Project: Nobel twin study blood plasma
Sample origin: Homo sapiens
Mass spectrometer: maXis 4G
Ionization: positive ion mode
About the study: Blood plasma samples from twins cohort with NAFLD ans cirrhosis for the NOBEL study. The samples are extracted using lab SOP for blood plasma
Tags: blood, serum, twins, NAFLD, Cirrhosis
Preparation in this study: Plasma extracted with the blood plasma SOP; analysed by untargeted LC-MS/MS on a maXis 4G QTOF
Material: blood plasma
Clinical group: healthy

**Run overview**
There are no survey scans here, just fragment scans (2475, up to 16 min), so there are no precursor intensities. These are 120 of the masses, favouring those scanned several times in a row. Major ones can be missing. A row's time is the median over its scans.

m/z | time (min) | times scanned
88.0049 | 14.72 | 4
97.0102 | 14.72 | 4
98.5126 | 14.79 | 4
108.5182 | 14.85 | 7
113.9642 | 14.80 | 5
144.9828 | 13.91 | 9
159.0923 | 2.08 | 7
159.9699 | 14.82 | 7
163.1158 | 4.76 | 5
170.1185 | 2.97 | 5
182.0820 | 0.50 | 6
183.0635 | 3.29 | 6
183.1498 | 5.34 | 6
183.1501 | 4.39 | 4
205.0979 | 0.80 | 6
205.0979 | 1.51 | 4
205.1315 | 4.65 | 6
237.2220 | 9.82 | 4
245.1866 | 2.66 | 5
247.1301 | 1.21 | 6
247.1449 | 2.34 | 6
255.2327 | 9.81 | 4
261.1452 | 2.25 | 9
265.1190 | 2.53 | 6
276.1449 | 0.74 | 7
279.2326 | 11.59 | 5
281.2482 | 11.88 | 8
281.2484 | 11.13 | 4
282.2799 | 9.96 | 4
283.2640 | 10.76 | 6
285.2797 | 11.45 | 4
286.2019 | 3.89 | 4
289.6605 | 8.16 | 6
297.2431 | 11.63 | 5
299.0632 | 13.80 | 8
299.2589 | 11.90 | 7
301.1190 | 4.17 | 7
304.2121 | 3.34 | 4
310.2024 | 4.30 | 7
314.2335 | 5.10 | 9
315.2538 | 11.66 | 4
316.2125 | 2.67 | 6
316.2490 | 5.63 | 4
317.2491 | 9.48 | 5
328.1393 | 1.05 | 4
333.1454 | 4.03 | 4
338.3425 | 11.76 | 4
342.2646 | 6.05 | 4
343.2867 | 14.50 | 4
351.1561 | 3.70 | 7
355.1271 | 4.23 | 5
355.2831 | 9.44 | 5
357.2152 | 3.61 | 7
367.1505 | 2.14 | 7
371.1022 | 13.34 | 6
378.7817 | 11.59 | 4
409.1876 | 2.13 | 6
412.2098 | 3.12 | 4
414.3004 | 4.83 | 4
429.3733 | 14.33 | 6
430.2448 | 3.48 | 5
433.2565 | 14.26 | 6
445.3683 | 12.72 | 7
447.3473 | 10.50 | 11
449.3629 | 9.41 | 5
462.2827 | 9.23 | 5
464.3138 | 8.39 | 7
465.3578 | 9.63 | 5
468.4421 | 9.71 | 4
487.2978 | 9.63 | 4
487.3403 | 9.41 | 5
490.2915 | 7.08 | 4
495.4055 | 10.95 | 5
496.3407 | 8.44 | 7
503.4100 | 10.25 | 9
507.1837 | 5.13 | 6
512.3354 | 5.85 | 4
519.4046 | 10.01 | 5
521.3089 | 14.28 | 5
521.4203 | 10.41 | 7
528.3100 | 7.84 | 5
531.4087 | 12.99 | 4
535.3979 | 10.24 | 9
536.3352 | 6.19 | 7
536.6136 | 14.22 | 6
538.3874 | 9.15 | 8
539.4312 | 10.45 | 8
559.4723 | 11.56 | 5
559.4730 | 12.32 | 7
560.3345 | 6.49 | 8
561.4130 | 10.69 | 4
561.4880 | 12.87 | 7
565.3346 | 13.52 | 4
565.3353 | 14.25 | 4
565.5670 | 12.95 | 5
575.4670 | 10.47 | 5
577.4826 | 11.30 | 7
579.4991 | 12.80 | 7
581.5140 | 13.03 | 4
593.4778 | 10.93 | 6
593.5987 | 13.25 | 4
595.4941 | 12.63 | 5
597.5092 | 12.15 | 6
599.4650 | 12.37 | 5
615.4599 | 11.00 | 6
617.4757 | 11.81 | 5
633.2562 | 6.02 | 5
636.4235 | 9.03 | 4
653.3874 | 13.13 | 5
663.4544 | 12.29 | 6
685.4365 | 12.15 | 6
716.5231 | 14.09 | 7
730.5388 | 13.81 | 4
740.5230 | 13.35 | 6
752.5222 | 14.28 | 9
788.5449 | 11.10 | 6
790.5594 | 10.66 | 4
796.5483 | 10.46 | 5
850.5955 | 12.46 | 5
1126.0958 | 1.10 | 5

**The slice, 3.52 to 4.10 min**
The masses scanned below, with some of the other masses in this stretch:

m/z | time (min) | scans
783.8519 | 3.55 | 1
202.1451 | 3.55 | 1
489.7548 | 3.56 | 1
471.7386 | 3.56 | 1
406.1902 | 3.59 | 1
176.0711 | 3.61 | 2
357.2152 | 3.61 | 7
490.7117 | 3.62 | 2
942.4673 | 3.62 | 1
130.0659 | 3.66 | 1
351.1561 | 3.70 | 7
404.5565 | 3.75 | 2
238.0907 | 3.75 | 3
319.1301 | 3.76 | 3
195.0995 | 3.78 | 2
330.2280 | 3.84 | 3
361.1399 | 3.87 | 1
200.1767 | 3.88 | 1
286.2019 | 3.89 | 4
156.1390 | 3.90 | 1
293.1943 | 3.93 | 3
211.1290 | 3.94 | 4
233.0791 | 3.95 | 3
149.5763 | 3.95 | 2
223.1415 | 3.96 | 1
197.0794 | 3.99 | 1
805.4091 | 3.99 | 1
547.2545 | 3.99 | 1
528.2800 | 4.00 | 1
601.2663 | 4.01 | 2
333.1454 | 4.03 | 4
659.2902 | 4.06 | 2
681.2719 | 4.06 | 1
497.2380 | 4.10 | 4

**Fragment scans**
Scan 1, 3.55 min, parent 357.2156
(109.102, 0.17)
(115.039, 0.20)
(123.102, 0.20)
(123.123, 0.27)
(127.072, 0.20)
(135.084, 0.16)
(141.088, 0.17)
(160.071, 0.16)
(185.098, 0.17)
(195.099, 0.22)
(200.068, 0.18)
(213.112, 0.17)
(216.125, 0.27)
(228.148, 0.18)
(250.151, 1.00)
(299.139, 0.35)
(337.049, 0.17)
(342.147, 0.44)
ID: Low-mass fragments fit 115.039 C5H7O3+, 109.102 C8H13+.

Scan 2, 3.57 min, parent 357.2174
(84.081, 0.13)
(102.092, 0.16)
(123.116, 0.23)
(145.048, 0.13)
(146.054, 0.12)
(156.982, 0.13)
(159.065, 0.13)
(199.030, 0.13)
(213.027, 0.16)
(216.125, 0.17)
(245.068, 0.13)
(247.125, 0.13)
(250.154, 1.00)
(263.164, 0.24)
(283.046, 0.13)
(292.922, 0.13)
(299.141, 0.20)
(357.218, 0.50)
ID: Low-mass fragments fit 102.092 C5H12NO+, 84.081 C5H10N+.

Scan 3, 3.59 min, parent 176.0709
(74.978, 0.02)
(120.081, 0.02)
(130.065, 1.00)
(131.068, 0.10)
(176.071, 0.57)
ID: Tentatively Indole-3-acetic acid, O=C(O)Cc1c[nH]c2ccccc12 or a related isomer (C10H9NO2, [M+H]+).
Structure candidates for C10H9NO2 [M+H]+, most likely first: 31% Indole-3-acetic acid, O=C(O)Cc1c[nH]c2ccccc12; 69% other
Peak formulas, by exact mass: 130.065 C9H8N+; 176.071 precursor

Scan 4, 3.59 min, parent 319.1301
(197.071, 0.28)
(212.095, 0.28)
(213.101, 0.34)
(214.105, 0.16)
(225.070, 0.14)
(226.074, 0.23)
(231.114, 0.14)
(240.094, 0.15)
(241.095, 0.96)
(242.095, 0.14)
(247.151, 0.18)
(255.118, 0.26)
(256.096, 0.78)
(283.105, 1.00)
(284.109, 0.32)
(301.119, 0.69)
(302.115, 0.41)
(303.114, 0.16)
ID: Tentative composition C16H19N2O5+.

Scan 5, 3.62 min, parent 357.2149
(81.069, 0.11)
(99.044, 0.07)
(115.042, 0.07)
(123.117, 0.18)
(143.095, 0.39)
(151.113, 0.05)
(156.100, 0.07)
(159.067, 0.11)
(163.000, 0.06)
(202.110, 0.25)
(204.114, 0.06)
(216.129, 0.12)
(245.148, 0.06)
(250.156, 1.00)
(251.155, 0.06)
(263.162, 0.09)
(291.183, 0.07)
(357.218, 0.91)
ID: Low-mass fragments fit 151.113 C10H15O+, 123.117 C9H15+.

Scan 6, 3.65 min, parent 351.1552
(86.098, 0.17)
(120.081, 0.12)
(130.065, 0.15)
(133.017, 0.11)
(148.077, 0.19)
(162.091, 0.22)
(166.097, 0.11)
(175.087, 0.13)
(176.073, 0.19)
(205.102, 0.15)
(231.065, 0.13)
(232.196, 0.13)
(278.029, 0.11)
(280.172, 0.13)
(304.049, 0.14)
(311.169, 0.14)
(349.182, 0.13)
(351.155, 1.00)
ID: Tentative composition C17H23N2O6+. A better scan would help confirm this.

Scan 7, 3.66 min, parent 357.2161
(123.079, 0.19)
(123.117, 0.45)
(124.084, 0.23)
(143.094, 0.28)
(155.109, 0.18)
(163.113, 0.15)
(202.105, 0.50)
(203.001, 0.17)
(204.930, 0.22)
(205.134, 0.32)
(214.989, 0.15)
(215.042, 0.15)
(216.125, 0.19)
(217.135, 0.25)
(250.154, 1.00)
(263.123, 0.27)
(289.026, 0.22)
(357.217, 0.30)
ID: Low-mass fragments fit 163.113 C11H15O+, 123.117 C9H15+.

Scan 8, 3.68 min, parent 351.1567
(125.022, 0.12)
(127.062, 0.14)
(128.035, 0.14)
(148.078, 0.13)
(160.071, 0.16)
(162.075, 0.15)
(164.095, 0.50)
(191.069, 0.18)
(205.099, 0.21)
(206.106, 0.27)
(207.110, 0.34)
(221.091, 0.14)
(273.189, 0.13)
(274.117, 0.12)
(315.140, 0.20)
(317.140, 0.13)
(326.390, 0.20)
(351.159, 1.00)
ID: Tentative composition C17H23N2O6+. A better scan would help confirm this.

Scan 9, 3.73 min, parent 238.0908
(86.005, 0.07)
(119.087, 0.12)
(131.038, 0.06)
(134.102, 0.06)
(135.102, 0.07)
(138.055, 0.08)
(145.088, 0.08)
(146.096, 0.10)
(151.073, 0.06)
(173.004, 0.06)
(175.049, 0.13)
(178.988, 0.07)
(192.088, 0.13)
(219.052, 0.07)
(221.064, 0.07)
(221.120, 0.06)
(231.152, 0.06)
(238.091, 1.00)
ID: Composition C12H16NO2S+; not identified further. A better scan would help confirm this.

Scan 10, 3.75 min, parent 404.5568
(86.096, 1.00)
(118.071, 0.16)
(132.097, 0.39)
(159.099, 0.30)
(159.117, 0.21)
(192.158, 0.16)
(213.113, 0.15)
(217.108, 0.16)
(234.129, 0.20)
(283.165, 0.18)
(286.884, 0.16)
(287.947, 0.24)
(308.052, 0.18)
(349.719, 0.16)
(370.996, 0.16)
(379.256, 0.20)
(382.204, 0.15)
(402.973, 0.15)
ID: Low-mass fragments fit 159.117 C12H15+, 86.096 C5H12N+.

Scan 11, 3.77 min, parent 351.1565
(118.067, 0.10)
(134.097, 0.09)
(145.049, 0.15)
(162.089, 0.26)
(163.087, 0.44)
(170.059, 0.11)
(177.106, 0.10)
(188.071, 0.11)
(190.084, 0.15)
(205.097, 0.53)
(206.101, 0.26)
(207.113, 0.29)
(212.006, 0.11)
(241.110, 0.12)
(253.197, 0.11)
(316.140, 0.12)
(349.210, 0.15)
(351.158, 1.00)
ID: Tentative composition C17H23N2O6+. A better scan would help confirm this.

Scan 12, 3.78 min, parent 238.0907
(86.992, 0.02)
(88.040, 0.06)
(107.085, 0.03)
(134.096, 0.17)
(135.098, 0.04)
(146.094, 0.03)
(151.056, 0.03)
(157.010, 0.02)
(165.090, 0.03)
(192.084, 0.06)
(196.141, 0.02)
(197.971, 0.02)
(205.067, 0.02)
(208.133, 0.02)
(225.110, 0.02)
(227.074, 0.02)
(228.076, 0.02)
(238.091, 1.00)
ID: Composition C12H16NO2S+; not identified further. A better scan would help confirm this.

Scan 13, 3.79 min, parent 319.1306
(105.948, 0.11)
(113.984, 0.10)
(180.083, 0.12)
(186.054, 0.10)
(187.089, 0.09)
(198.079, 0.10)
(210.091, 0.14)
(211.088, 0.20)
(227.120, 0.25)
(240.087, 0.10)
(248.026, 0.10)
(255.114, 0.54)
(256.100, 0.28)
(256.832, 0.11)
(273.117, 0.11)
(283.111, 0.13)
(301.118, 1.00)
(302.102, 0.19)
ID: Ion C16H19N2O5+, likely [M+H]+ of C16H18N2O5; structure open. A better scan would help confirm this.
Peak formulas, by exact mass: 180.083 C13H10N+; 210.091 C11H14O4+•; 211.088 C13H11N2O+; 227.120 C14H15N2O+; 240.087 C11H14NO5+; 255.114 C15H15N2O2+; 283.111 C16H15N2O3+; 301.118 C16H17N2O4+

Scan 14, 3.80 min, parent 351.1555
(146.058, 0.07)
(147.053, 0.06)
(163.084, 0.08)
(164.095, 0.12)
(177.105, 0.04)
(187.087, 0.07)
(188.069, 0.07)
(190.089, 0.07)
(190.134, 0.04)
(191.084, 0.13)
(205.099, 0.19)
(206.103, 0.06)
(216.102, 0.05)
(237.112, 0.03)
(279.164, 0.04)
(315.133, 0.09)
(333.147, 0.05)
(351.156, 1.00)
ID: Tentative composition C17H23N2O6+. A better scan would help confirm this.

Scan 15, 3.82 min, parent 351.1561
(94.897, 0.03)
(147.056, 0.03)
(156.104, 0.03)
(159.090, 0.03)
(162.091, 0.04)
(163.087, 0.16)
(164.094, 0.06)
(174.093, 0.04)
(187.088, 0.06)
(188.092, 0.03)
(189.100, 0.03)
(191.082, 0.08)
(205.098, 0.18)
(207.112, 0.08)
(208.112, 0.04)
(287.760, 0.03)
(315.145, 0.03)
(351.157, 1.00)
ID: Tentative composition C17H23N2O6+. A better scan would help confirm this.
Peak formulas, by exact mass: 147.056 C8H7N2O+; 163.087 C9H11N2O+; 164.094 C9H12N2O+•; 174.093 C11H12NO+; 187.088 C11H11N2O+; 188.092 C8H14NO4+; 191.082 C10H11N2O2+; 205.098 C11H13N2O2+; 351.157 precursor

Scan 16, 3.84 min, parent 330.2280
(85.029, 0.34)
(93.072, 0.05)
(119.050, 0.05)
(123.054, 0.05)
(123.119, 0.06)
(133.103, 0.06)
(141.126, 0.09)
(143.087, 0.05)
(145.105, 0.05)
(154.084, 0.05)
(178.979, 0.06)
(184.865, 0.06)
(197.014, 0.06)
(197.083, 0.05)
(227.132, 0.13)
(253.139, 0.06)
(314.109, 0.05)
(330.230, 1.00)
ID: Tentative composition C17H32NO5+.

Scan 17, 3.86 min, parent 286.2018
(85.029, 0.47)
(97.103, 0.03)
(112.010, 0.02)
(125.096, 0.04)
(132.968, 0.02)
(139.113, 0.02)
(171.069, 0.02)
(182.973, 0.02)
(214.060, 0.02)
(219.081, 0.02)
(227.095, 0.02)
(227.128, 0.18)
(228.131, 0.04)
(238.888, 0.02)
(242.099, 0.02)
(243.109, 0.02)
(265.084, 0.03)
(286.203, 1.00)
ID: Composition C15H28NO4+; not identified further. Class: Fatty Acyls.
Peak formulas, by exact mass: 85.029 C4H5O2+; 125.096 C8H13O+; 227.128 C12H19O4+; 286.203 precursor

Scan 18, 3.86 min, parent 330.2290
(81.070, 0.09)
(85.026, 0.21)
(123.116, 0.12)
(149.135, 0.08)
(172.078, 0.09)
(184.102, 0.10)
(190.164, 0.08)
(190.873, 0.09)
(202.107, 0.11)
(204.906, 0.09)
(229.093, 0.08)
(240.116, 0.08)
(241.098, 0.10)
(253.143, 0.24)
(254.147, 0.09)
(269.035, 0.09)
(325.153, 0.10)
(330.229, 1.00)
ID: Tentative composition C17H32NO5+. A better scan would help confirm this.

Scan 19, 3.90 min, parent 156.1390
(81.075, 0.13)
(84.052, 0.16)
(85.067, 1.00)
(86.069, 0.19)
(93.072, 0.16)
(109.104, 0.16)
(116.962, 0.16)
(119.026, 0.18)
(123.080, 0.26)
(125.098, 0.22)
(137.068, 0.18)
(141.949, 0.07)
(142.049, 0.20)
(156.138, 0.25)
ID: Tentative composition C9H18NO+. A better scan would help confirm this. Much of the strong signal is not assigned to this ion.

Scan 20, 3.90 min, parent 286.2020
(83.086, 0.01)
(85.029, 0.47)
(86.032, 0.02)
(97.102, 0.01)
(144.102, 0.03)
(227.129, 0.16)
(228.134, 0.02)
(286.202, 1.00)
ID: Composition C15H28NO4+; not identified further.
Peak formulas, by exact mass: 85.029 C4H5O2+; 227.129 C12H19O4+; 286.202 precursor

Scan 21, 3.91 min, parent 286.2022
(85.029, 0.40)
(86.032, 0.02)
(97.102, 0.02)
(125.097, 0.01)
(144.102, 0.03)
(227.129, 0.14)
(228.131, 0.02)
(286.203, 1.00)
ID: Composition C15H28NO4+; not identified further. Class: Fatty Acyls.
Peak formulas, by exact mass: 85.029 C4H5O2+; 97.102 C7H13+; 144.102 C7H14NO2+; 227.129 C12H19O4+; 286.203 precursor

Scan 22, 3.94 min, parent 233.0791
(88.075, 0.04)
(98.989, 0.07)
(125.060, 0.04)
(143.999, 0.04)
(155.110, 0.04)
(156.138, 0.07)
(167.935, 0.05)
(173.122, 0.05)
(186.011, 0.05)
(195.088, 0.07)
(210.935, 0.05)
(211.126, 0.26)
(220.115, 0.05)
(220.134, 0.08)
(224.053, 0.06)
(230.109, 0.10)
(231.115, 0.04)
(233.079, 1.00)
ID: Tentative composition C11H14NaO4+. This ion alone may not settle the call.

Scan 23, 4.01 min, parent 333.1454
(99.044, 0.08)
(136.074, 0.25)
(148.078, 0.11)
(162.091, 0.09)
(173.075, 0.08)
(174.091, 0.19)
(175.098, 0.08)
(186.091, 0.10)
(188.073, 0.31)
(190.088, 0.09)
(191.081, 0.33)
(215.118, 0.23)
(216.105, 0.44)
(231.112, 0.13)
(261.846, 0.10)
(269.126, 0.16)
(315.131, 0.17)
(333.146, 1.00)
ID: Composition C17H21N2O5+; not identified further. A better scan would help confirm this.

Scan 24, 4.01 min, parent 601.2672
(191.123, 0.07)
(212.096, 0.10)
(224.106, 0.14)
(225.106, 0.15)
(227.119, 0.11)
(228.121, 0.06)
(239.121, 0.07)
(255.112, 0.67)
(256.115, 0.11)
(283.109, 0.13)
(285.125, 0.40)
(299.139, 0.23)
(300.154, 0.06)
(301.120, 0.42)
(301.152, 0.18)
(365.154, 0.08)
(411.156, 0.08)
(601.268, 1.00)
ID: Ion C33H37N4O7+, likely [M+H]+ of C33H36N4O7; structure open. Class: Tetrapyrroles and derivatives.
Peak formulas, by exact mass: 212.096 C13H12N2O+•; 227.119 C14H15N2O+; 228.121 C6H18N3O6+; 255.112 C12H17NO5+•; 283.109 C16H15N2O3+; 285.125 C16H17N2O3+; 299.139 C17H19N2O3+; 301.120 C16H17N2O4+; 301.152 C12H21N4O5+; 365.154 C26H21O2+; 411.156 C22H23N2O6+; 601.268 precursor

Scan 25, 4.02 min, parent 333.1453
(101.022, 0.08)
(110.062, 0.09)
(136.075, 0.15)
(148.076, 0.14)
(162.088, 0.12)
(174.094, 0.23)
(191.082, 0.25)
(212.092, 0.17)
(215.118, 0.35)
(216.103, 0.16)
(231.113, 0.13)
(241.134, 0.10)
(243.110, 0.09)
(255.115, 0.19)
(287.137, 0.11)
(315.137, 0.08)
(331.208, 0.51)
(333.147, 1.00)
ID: Ion C17H21N2O5+, likely [M+H]+ of C17H20N2O5; structure open. A better scan would help confirm this.
Peak formulas, by exact mass: 148.076 C9H10NO+; 191.082 C10H11N2O2+; 212.092 C10H14NO4+; 215.118 C13H15N2O+; 216.103 C13H14NO2+; 231.113 C13H15N2O2+; 241.134 C15H17N2O+; 243.110 C11H17NO5+•; 255.115 C15H15N2O2+; 315.137 C17H19N2O4+; 333.147 precursor

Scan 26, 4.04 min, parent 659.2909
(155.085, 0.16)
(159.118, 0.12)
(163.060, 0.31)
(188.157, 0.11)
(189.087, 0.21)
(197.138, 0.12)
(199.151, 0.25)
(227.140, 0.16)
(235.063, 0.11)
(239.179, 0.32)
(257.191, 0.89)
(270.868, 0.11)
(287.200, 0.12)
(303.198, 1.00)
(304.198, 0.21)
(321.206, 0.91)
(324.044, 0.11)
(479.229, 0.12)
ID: Mass differences fit C6H12O6 to 479.229. Low-mass fragments fit 159.118 C12H15+.

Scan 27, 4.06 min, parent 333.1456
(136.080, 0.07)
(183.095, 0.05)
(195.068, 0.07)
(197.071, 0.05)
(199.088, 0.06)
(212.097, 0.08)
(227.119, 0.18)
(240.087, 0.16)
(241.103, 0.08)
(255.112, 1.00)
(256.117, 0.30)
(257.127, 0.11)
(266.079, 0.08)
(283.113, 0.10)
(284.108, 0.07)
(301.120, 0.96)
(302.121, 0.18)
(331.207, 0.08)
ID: Ion C17H21N2O5+, likely [M+H]+ of C17H20N2O5; structure open.
Peak formulas, by exact mass: 197.071 C12H9N2O+; 199.088 C12H11N2O+; 227.119 C14H15N2O+; 240.087 C11H14NO5+; 255.112 C12H17NO5+•; 301.120 C16H17N2O4+

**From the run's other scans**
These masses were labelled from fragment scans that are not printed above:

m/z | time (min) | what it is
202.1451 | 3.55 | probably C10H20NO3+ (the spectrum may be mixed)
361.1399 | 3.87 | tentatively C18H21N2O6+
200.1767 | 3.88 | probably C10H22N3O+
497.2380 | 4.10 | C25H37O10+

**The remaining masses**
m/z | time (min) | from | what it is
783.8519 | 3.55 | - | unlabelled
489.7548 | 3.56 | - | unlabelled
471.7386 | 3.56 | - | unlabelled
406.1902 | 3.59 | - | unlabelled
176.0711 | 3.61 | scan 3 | tentatively Indole-3-acetic acid or an isomer, C10H9NO2 [M+H]+
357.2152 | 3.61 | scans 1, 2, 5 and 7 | unlabelled
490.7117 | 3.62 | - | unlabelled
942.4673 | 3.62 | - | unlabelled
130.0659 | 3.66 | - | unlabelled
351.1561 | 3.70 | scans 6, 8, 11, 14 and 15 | tentatively C17H23N2O6+
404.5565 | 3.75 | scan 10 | unlabelled
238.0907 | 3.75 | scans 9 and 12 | probably C12H16NO2S+
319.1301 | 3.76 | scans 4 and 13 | probably C16H18N2O5 [M+H]+
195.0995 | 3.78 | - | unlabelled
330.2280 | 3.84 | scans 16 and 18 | tentatively C17H32NO5+
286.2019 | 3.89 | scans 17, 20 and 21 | C15H28NO4+
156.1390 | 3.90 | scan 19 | tentatively C9H18NO+ (the spectrum may be mixed)
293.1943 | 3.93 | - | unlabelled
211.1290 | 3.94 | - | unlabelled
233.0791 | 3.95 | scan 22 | tentatively C11H14NaO4+
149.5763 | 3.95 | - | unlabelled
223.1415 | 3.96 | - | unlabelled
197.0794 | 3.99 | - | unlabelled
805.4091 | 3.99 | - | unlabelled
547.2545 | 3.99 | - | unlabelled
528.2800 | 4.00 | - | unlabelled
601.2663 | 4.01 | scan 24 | probably C33H36N4O7 [M+H]+
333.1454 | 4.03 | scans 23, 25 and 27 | probably C17H20N2O5 [M+H]+
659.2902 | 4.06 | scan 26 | unlabelled
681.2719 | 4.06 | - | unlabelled